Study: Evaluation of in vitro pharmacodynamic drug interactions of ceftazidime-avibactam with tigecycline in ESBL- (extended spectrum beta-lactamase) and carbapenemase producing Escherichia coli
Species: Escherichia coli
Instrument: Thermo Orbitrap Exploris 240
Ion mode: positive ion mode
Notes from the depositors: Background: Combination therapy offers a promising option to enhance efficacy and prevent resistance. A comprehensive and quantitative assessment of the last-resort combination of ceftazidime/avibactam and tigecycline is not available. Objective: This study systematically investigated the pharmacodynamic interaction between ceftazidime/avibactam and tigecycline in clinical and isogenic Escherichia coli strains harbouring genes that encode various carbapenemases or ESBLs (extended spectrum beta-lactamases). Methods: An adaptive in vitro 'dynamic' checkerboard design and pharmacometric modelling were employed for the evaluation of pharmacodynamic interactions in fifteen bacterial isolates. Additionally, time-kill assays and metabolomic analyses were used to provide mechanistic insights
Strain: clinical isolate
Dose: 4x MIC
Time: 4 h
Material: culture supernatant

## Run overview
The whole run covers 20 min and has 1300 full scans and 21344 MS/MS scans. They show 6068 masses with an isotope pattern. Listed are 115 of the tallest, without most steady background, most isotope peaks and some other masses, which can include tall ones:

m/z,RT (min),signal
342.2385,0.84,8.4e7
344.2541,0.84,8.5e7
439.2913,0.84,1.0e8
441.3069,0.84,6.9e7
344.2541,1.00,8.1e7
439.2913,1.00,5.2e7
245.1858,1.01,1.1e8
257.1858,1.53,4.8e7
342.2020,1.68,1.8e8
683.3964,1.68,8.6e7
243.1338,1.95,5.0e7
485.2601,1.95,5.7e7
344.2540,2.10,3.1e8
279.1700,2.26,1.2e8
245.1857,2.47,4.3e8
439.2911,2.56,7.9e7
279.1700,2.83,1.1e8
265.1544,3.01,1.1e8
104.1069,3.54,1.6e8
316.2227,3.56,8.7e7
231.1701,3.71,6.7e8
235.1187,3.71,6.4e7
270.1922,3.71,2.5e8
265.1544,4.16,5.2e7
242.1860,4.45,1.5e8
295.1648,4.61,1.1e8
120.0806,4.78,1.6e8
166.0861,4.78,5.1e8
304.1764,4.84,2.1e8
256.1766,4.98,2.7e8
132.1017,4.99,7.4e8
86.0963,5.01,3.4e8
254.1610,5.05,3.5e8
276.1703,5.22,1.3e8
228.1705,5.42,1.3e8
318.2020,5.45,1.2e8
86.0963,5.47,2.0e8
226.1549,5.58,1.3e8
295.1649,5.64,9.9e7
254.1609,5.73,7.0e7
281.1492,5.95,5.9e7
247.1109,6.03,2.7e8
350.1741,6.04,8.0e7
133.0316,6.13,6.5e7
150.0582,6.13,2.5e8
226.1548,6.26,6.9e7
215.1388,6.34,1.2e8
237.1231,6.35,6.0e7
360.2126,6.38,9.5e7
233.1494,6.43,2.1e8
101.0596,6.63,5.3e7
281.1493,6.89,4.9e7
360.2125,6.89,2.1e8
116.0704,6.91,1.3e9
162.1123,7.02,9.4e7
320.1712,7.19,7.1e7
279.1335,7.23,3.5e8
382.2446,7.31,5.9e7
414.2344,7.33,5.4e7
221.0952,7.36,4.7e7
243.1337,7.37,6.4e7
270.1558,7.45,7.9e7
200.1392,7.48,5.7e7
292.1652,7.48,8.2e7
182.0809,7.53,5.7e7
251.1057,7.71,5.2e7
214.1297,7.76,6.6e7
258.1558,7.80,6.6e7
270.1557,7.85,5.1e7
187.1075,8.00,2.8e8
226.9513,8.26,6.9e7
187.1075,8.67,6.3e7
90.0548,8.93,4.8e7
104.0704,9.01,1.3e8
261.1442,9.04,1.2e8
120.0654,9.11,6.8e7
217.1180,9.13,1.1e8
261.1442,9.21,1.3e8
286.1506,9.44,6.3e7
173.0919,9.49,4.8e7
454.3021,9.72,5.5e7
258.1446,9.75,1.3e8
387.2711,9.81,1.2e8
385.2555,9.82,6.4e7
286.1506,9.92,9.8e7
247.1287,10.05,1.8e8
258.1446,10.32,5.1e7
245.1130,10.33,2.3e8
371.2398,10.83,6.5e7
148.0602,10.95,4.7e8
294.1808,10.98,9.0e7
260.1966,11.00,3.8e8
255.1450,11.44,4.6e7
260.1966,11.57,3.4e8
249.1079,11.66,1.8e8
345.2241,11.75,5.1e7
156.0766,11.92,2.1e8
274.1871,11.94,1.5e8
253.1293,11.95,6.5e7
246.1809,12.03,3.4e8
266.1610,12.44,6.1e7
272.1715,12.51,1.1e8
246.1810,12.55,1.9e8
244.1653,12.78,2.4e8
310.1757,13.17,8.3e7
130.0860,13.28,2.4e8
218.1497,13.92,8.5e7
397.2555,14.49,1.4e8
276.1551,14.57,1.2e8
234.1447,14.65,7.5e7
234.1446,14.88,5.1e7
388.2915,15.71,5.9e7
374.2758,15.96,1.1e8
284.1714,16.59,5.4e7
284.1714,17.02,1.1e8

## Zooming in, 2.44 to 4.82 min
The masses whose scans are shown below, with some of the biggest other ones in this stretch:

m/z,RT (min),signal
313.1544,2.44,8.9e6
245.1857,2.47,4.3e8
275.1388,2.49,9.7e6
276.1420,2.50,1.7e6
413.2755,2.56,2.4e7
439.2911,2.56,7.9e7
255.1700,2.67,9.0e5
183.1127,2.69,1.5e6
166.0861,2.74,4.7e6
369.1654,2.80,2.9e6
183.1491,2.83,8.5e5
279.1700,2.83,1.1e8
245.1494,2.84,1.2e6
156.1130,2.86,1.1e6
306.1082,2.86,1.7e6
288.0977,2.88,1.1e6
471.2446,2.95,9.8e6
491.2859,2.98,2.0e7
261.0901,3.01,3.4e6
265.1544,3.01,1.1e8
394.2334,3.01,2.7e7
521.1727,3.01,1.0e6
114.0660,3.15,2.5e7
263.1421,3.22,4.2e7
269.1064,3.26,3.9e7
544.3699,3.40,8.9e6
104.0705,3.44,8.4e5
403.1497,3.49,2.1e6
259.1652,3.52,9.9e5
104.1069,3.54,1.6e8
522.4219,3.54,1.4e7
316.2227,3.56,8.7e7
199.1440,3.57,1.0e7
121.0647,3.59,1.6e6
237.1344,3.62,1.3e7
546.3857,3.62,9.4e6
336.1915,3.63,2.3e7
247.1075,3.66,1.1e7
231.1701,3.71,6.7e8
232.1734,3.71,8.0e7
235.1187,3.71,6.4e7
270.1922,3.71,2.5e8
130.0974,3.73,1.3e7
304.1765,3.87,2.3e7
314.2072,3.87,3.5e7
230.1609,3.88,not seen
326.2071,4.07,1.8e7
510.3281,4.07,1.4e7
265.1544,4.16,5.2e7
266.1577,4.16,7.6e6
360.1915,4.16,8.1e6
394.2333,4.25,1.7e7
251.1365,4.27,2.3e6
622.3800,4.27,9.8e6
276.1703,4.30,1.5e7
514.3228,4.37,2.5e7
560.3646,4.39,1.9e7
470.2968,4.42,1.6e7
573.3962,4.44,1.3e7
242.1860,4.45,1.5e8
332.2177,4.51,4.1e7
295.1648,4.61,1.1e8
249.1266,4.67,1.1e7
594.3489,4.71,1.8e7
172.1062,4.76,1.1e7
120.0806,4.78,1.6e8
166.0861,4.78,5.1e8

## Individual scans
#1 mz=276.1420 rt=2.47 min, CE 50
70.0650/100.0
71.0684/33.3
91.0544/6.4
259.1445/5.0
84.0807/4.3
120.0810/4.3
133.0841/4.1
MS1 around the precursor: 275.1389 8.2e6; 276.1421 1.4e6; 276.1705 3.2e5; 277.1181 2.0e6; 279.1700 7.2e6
Best ion formula, uncertain: C15H19N2O3+. The selected precursor is its M+1 isotope peak.

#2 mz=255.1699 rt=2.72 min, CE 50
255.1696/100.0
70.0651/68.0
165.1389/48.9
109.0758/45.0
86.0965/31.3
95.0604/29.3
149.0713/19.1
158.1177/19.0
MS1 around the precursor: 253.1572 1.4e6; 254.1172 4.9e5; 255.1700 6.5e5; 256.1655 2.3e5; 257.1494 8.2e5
Best ion formula, uncertain: C13H23N2O3+.

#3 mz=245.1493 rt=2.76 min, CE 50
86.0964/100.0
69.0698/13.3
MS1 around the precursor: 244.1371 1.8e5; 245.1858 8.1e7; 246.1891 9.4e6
Likely formula C11H20N2O4 ([M+H]+, ion C11H21N2O4+). Likely class: Carboxylic acids and derivatives.

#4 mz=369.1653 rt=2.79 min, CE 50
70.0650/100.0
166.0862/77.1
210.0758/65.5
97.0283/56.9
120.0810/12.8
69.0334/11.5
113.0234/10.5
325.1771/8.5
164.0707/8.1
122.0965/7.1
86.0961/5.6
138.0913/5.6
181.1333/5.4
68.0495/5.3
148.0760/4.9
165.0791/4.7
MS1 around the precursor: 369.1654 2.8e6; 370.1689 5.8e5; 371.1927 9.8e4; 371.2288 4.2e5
Likely formula C17H24N2O7 ([M+H]+, ion C17H25N2O7+).

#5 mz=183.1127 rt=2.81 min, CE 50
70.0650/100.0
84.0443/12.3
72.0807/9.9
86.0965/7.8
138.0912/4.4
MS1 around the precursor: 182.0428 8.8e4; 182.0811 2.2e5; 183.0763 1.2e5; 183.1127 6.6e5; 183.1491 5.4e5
Composition C9H15N2O2+; not identified further.

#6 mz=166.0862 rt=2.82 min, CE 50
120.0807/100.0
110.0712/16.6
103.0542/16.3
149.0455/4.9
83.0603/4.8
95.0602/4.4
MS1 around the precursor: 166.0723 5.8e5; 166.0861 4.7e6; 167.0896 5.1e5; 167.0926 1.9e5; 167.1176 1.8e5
Composition C9H12NO2+; not identified further. May be an in-source fragment.

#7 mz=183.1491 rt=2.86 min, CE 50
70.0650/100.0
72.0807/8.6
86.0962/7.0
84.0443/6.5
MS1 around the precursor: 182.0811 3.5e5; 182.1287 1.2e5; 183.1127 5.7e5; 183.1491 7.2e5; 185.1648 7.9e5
Composition C10H19N2O+; not identified further. May be an in-source fragment.

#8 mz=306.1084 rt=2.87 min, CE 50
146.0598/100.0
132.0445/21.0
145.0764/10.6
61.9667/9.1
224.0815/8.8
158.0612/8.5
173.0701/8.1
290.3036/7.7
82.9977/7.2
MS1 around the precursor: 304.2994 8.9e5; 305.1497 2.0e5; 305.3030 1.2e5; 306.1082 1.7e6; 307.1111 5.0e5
Likely formula C14H15N3O5 ([M+H]+, ion C14H16N3O5+).
Ranked candidates for C14H15N3O5 [M+H]+:
NC(=O)CC(NC(=O)CC1C(=O)Nc2ccccc21)C(=O)O (in silico), p=8%
O=C(O)CNC(=O)CNC(=O)CC1C(=O)Nc2ccccc21 (in silico), p=7%
other, p=85%

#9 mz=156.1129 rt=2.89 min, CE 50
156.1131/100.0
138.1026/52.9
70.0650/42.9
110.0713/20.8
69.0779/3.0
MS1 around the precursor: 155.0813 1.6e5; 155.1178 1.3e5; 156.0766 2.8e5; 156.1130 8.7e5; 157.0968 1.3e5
Likely formula C7H13N3O ([M+H]+, ion C7H14N3O+).

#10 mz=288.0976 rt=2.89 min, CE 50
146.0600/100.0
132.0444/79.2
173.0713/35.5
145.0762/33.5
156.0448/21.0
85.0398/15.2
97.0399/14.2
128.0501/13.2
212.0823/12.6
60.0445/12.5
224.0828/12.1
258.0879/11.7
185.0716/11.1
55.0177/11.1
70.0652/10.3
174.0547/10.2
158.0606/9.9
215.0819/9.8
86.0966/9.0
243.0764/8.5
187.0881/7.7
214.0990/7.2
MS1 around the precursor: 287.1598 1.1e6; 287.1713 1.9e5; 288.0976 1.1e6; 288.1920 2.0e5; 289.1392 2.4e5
Likely formula C14H13N3O4 ([M+H]+, ion C14H14N3O4+).

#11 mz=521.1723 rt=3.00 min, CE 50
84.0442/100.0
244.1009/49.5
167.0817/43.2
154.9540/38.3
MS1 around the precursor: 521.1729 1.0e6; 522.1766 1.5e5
Best ion formula, uncertain: C20H33N4O8S2+. A better scan would help confirm this.
Ranked candidates:
PyroGlu-Met, CSCCC(NC(=O)C1CCC(=O)N1)C(=O)O as [2M+H]+, p=23%
CSCCC(NC(=O)C(CCC(=O)O)NC(=O)C(CCSC)NC(=O)C1CCC(=O)N1)C(=O)O as [M+H]+ (in silico), p=3%
CSCCC(NC(=O)C(CCSC)NC(=O)C(CCC(=O)O)NC(=O)C1CCC(=O)N1)C(=O)O as [M+H]+ (in silico), p=3%
other, p=71%

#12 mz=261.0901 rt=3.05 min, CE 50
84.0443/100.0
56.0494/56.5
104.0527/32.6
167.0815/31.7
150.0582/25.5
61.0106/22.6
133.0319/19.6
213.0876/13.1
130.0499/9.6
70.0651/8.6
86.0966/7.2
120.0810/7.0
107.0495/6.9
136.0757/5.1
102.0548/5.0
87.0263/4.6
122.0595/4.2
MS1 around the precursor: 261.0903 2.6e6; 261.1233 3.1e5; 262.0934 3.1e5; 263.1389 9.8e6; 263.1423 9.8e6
C10H16N2O4S, [M+H]+: PyroGlu-Met or an isomer (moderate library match). C1(C(=O)NC(CCSC)C(=O)O)CCC(=O)N1

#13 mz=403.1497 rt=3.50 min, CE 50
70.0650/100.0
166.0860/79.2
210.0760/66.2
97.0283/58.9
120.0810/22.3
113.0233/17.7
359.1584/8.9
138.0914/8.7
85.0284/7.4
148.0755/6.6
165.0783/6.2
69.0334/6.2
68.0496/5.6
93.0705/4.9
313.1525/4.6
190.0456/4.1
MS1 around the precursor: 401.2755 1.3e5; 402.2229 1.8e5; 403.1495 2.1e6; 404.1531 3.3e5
Best ion formula, uncertain: C20H23N2O7+. Likely class: Carboxylic acids and derivatives.

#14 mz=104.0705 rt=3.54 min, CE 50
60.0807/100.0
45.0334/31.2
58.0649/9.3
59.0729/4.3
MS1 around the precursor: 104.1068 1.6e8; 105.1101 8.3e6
Composition C4H10NO2+; not identified further.
Ranked candidates for C4H10NO2 [M]+:
carboxy(trimethyl)azanium, C[N+](C)(C)C(=O)O, p=25%
formyloxy(trimethyl)azanium, C[N+](C)(C)OC=O, p=3%
other, p=72%

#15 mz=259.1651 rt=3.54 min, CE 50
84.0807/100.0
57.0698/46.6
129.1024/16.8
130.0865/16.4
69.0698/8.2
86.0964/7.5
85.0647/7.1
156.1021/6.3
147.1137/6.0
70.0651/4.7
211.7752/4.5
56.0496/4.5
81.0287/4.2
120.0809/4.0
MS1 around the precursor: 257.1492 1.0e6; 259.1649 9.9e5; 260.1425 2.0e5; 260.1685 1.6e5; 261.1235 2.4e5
Likely formula C12H22N2O4 ([M+H]+, ion C12H23N2O4+).

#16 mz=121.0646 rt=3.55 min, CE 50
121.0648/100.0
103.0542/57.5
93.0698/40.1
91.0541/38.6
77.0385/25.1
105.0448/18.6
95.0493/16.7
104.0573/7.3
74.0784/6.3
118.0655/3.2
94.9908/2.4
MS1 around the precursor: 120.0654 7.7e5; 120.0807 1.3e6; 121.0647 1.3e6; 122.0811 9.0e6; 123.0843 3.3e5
Composition C8H9O+; not identified further.

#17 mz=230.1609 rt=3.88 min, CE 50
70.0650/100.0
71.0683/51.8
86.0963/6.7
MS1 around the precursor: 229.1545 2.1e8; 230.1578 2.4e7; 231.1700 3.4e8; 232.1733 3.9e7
By mass alone: 86.0963 C5H12N+, 70.0650 C4H8N+. Often a marker: 70.0650 (proline immonium); isomers are possible.

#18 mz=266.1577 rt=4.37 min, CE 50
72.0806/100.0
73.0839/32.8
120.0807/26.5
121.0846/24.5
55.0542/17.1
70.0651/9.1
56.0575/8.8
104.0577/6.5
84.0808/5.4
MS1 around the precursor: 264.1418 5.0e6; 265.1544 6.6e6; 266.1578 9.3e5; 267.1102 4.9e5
Likely formula C14H20N2O3 ([M+H]+, ion C14H21N2O3+). The selected precursor is its M+1 isotope peak.

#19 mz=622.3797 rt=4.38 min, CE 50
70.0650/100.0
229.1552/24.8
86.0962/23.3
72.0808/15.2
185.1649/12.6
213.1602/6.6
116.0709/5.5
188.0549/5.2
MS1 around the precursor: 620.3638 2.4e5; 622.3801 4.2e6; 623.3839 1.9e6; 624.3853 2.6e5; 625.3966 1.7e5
By mass alone: 116.0709 C5H10NO2+, 86.0962 C5H12N+, 72.0808 C4H10N+, 70.0650 C4H8N+. Often a marker: 86.0962 (leucine or isoleucine immonium), 70.0650 (proline immonium); isomers are possible.

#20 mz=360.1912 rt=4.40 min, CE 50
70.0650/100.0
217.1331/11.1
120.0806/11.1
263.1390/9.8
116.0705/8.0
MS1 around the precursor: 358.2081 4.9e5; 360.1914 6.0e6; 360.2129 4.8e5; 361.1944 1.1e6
[M+H]+ of C19H25N3O4; probably Pro-Pro-Phe, O=C(O)C(Cc1ccccc1)NC(=O)C1CCCN1C(=O)C1CCCN1 or a near isomer.

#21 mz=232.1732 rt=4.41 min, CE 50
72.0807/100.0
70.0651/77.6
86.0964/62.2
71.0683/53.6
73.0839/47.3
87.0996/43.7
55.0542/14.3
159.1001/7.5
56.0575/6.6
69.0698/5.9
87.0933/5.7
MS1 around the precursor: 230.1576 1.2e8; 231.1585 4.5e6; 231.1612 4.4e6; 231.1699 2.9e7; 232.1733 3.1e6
Tentatively ValylIsoleucine, CCC(C)C(NC(=O)C(N)C(C)C)C(=O)O or a related isomer (C11H22N2O3, [M+H]+). The selected precursor is its M+1 isotope peak.

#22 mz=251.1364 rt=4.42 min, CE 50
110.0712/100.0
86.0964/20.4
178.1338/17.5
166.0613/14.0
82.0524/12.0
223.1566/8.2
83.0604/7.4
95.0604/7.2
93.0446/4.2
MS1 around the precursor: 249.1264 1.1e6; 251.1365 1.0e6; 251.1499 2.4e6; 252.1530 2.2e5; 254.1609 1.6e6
Composition C11H20N2NaO3+; not identified further. This ion alone may not settle the call. The spectrum may be mixed.

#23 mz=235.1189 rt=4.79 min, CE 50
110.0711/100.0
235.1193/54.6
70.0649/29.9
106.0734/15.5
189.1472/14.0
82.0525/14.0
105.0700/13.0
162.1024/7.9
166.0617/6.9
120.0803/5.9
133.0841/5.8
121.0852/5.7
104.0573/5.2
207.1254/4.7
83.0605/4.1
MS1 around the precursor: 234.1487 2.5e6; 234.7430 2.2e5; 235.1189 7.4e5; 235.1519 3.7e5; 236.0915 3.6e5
Composition C11H15N4O2+; not identified further.

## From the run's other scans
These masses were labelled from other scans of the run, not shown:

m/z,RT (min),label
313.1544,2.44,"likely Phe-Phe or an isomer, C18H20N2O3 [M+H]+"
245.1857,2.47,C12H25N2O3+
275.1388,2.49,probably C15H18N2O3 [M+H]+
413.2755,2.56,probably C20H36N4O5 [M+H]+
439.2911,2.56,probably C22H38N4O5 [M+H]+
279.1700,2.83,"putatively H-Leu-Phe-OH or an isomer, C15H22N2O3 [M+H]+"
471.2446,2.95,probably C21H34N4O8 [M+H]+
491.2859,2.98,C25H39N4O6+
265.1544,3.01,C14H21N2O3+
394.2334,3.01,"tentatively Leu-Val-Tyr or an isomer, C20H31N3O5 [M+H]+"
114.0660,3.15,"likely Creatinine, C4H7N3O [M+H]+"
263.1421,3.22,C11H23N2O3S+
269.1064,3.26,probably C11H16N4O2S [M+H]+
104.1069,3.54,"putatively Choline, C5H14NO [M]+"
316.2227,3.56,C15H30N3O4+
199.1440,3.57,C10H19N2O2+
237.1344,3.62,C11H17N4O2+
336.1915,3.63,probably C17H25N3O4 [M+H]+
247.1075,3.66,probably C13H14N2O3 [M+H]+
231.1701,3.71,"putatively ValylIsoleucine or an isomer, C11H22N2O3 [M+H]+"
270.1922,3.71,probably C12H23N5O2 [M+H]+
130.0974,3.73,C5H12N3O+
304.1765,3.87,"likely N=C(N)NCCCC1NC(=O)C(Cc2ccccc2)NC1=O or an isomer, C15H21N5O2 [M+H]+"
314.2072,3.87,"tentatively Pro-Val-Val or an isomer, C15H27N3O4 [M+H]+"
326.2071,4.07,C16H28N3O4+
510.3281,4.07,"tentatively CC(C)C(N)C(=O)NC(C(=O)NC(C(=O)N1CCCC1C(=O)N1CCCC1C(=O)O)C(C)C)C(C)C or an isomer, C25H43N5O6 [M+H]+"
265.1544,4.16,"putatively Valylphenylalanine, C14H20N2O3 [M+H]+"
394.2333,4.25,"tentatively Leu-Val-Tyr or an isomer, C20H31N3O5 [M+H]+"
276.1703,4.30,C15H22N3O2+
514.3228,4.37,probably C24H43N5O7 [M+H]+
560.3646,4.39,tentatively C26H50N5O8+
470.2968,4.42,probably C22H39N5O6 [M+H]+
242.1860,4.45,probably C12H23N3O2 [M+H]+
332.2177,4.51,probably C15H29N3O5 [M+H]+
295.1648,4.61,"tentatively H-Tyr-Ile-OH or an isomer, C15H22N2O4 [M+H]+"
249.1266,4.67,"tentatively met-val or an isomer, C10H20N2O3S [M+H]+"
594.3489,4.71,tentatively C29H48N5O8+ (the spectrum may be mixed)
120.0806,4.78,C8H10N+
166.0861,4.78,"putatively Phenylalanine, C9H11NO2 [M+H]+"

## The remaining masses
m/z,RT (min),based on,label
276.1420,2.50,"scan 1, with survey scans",probably an isotope peak of 275.1388
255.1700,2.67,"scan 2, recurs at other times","tentatively C13H23N2O3+ (perhaps background, or a peak's tail)"
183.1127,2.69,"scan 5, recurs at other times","C9H15N2O2+ (perhaps background, or a peak's tail)"
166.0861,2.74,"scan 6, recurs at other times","C9H12NO2+ (perhaps background, or a peak's tail)"
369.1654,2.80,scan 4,probably C17H24N2O7 [M+H]+
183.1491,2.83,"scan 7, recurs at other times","C10H19N2O+ (perhaps background, or a peak's tail)"
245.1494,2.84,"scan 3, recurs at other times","probably C11H20N2O4 [M+H]+ (perhaps background, or a peak's tail)"
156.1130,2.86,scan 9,probably C7H13N3O [M+H]+
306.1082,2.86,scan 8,probably C14H15N3O5 [M+H]+
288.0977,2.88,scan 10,probably C14H13N3O4 [M+H]+
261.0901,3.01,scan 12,"tentatively PyroGlu-Met or an isomer, C10H16N2O4S [M+H]+"
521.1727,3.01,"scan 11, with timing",probably [2M+H]+ of the molecule that gives 261.0901 (tentatively PyroGlu-Met or an isomer)
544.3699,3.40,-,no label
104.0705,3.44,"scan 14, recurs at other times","C4H10NO2+ (perhaps background, or a peak's tail)"
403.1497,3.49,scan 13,tentatively C20H23N2O7+
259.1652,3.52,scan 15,probably C12H22N2O4 [M+H]+
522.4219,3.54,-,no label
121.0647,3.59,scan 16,C8H9O+
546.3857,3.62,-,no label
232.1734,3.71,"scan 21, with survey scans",probably an isotope peak of 231.1701
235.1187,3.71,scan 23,C11H15N4O2+
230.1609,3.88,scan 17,no label
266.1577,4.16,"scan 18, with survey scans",probably an isotope peak of 265.1544
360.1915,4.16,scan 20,"likely Pro-Pro-Phe or an isomer, C19H25N3O4 [M+H]+"
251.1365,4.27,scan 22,probably C11H20N2NaO3+ (the spectrum may be mixed)
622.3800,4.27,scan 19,no label
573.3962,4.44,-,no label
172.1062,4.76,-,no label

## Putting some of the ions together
- At 3.01 min, 2 masses probably come from one molecule, tentatively PyroGlu-Met or an isomer (C10H16N2O4S): 261.0901 [M+H]+ and 521.1727 [2M+H]+.